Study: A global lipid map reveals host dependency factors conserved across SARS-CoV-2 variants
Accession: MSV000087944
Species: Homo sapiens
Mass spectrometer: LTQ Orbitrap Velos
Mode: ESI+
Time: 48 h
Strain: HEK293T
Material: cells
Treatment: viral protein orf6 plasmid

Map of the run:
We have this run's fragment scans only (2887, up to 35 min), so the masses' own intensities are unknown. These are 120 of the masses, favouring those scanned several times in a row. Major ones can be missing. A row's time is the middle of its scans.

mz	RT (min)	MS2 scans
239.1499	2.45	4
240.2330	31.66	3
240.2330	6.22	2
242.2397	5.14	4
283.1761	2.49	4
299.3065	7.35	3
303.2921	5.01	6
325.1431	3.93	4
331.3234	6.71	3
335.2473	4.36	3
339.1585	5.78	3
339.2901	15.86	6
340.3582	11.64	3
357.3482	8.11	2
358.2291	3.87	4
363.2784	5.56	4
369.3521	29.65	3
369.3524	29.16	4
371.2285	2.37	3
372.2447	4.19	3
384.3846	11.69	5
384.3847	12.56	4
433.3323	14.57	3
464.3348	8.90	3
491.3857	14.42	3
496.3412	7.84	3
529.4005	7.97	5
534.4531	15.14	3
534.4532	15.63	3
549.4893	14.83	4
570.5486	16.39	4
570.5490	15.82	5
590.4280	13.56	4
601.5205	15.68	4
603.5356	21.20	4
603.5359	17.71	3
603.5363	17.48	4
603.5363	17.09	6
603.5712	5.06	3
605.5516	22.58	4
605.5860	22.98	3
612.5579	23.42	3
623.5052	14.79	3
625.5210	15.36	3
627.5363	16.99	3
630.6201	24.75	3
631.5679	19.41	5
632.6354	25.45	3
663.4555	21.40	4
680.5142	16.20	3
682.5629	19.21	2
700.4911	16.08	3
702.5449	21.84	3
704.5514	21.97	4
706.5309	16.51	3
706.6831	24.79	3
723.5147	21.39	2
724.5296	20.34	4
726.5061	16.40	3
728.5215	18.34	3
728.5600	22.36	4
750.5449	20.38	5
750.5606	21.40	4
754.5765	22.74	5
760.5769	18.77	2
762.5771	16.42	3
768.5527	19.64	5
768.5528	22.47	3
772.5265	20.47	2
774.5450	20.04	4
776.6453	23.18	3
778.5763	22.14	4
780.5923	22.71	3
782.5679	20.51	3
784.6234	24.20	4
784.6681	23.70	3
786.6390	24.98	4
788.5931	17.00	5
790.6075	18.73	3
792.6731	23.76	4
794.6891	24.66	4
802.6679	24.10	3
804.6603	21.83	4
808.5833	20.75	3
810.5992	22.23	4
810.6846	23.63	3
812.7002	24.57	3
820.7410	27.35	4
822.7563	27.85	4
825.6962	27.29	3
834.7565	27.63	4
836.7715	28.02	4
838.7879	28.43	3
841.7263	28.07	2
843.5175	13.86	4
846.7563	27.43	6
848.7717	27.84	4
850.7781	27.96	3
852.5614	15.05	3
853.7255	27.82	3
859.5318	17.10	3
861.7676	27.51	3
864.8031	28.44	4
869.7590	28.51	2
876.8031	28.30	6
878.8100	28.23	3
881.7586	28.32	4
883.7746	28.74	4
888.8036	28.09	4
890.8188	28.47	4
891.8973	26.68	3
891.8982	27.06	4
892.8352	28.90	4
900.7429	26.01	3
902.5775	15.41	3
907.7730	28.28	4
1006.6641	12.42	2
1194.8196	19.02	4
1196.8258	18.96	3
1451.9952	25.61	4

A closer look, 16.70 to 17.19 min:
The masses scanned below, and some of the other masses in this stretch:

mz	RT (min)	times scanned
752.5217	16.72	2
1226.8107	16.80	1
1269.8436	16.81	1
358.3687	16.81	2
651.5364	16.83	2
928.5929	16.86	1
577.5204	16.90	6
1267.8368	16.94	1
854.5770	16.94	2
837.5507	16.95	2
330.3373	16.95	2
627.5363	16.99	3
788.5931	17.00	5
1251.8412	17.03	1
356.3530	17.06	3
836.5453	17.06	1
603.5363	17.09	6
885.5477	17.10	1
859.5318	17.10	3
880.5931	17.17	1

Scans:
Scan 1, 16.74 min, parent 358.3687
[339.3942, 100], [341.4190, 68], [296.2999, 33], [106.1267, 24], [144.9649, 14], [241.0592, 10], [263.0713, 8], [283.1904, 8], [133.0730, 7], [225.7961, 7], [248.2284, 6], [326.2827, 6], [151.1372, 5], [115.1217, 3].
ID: Tentative composition C22H48NO2+.

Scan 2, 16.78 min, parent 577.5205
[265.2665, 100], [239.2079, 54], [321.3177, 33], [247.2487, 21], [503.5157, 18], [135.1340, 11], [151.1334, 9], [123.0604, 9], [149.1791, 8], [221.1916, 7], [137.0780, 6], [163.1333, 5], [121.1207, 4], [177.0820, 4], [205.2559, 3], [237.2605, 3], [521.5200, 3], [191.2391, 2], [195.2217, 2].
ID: Ion formula C37H69O4+; adduct and structure open. This scan alone may not settle the call. Some main peaks are unassigned, so the spectrum may be mixed.

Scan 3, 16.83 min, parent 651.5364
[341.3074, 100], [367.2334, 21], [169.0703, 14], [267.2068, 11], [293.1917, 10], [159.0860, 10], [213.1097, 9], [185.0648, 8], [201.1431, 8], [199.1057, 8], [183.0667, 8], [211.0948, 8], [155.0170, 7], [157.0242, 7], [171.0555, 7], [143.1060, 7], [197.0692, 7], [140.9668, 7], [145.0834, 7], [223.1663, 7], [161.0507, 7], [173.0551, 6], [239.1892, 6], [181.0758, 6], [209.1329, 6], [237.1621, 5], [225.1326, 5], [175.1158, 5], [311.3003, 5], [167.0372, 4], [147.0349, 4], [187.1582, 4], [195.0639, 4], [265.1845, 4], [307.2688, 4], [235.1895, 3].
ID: Tentative composition C43H71O4+.
Peaks:
  209.1329 C16H17+
  293.1917 C21H25O+
  341.3074 C21H41O3+

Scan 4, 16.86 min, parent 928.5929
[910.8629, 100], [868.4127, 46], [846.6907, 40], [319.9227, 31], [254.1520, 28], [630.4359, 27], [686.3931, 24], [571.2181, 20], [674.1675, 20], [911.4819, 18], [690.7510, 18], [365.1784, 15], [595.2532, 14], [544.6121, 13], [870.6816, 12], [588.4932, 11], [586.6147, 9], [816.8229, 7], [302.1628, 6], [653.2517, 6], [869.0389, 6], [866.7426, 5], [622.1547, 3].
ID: Tentative composition C49H87NO13P+.

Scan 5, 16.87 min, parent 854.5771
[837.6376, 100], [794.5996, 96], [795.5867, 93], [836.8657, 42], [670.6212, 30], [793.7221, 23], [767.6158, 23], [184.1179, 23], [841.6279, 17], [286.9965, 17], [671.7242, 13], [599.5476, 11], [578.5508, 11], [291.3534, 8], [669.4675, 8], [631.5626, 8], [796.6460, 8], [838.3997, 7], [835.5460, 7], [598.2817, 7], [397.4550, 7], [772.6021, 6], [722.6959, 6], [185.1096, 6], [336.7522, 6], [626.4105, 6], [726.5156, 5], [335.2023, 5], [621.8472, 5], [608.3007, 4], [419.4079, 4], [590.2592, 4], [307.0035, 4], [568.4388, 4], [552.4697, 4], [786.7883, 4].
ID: Tentative composition C43H85NO13P+.

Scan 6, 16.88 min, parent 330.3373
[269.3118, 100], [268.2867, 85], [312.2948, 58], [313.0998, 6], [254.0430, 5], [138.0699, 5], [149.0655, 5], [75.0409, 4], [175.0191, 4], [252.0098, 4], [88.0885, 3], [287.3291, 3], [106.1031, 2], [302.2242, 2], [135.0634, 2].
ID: Ion formula C20H44NO2+; adduct and structure open. Some main peaks are unassigned, so the spectrum may be mixed.

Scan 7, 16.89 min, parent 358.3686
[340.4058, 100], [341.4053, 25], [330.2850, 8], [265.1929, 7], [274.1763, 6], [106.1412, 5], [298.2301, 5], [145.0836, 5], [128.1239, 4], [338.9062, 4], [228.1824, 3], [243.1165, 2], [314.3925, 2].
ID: Tentative composition C22H48NO2+.

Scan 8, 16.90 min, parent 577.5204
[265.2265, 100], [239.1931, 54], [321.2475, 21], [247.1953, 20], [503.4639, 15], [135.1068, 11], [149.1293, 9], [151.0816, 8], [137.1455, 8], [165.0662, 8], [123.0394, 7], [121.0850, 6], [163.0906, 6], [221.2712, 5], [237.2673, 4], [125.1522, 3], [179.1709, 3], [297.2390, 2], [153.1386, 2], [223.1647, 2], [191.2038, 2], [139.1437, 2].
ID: Tentative composition C37H69O4+. Some main peaks are unassigned, so the spectrum may be mixed.

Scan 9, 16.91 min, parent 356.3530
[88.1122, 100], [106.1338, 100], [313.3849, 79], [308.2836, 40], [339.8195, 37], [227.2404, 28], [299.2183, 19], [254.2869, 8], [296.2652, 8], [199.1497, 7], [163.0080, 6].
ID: Likely formula C22H45NO2 ([M+H]+, ion C22H46NO2+). Some main peaks are unassigned, so the spectrum may be mixed.

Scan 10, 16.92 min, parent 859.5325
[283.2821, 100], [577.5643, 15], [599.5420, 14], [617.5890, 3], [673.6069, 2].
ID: Tentative composition C43H81NaO13P+. This scan alone may not settle the call. Some main peaks are unassigned, so the spectrum may be mixed.

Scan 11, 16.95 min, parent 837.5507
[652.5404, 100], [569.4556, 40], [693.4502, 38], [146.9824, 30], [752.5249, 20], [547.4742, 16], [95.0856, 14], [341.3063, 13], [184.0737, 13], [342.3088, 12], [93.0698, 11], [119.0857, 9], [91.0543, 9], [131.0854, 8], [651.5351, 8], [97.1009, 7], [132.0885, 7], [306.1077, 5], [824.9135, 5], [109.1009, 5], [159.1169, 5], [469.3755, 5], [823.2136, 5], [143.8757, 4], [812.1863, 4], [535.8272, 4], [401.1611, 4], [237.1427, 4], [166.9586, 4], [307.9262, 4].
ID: Tentative composition C46H79NO10P+. Confidence 0.89. Likely class: Glycerophospholipids. What was isolated is the M+1 isotope of that ion.

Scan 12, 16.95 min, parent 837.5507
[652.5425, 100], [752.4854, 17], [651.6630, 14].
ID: Tentative composition C46H79NO10P+. What was isolated is the M+1 isotope of that ion.

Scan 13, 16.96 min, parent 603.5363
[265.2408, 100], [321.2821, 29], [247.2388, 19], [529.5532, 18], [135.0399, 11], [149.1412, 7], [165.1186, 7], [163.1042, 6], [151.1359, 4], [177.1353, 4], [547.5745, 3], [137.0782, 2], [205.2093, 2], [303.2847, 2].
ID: Tentative composition C39H71O4+. This scan alone may not settle the call. Some main peaks are unassigned, so the spectrum may be mixed.

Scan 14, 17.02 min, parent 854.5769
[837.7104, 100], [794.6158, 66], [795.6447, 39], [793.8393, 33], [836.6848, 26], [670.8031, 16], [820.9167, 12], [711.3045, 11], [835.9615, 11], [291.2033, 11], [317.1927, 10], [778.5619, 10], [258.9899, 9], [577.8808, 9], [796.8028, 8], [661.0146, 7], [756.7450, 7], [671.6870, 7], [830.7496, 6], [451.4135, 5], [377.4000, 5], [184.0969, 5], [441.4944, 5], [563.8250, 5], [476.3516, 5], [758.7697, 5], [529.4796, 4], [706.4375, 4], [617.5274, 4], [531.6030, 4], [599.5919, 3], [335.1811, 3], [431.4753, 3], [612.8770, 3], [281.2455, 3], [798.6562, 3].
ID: Tentative composition C43H85NO13P+. Some main peaks are unassigned, so the spectrum may be mixed.

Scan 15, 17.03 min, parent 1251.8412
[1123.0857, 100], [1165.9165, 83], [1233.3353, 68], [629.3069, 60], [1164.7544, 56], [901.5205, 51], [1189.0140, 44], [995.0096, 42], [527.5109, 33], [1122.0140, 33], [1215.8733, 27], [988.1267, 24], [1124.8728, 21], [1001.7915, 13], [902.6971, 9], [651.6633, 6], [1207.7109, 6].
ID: Tentative composition C63H112N12NaO12+. Another ion of the same compound would help confirm this. Some main peaks are unassigned, so the spectrum may be mixed.

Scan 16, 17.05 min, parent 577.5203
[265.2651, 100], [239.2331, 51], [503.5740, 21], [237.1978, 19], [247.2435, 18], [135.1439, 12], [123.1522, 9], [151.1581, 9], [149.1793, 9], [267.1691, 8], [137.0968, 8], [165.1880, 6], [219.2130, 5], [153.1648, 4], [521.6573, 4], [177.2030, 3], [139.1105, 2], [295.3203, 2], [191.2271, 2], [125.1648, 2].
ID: Tentative composition C37H69O4+. Some main peaks are unassigned, so the spectrum may be mixed.

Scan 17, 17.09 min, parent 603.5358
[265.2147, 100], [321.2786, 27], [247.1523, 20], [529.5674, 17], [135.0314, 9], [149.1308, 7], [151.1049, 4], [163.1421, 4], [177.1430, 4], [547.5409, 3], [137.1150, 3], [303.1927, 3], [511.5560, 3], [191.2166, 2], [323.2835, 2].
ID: Tentative composition C39H71O4+.

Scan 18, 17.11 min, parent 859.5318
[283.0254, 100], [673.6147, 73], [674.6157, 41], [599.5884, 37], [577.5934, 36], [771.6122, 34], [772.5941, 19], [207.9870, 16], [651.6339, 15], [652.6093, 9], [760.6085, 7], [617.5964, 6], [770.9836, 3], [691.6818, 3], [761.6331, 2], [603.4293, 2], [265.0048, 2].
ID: Probably PI 34:1, C43H81O13P, as [M+Na]+.

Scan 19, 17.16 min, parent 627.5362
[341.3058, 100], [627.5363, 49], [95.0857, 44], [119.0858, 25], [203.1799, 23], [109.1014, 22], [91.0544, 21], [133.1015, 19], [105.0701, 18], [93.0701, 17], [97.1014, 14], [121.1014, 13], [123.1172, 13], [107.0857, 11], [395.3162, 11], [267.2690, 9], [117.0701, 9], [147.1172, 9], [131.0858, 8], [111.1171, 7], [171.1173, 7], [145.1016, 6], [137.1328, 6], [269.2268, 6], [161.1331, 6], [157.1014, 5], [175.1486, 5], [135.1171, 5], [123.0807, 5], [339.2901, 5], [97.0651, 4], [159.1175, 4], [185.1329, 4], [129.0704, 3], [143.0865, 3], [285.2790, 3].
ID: Tentative composition C41H71O4+.
Peaks:
  91.0544 C7H7+
  93.0701 C7H9+
  95.0857 C7H11+
  97.0651 C6H9O+
  97.1014 C7H13+
  105.0701 C8H9+
  107.0857 C8H11+
  109.1014 C8H13+
  111.1171 C8H15+
  117.0701 C9H9+
  119.0858 C9H11+
  121.1014 C9H13+
  123.0807 C8H11O+
  123.1172 C9H15+
  131.0858 C10H11+
  133.1015 C10H13+
  135.1171 C10H15+
  137.1328 C10H17+
  145.1016 C11H13+
  147.1172 C11H15+
  157.1014 C12H13+
  161.1331 C12H17+
  171.1173 C13H15+
  175.1486 C13H19+
  203.1799 C15H23+
  267.2690 C18H35O+
  269.2268 C20H29+
  339.2901 C21H39O3+
  341.3058 C21H41O3+
  395.3162 C24H43O4+
  627.5363 C41H71O4+ (precursor)

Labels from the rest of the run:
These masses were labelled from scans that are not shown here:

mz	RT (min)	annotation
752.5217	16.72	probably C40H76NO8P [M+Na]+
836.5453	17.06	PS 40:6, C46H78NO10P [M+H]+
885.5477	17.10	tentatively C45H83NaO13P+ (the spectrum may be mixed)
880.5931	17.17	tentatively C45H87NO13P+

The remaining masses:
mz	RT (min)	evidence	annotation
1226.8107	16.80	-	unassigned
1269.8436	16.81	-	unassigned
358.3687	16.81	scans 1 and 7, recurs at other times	tentatively C22H48NO2+ (perhaps background, or a peak's tail)
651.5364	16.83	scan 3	tentatively C43H71O4+
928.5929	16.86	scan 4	tentatively C49H87NO13P+
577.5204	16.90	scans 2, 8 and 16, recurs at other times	probably C37H69O4+ (the spectrum may be mixed) (perhaps background, or a peak's tail)
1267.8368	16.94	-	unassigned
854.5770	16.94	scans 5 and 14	tentatively C43H85NO13P+
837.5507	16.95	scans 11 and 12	perhaps an isotope peak of C46H79NO10P+
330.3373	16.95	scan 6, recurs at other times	probably C20H44NO2+ (the spectrum may be mixed) (perhaps background, or a peak's tail)
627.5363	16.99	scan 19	tentatively C41H71O4+
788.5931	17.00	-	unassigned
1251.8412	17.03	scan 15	tentatively C63H112N12NaO12+ (the spectrum may be mixed)
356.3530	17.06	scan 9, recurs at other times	probably C22H45NO2 [M+H]+ (the spectrum may be mixed) (perhaps background, or a peak's tail)
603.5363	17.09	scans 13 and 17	tentatively C39H71O4+ (the spectrum may be mixed)
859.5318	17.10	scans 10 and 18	likely PI 34:1, C43H81O13P [M+Na]+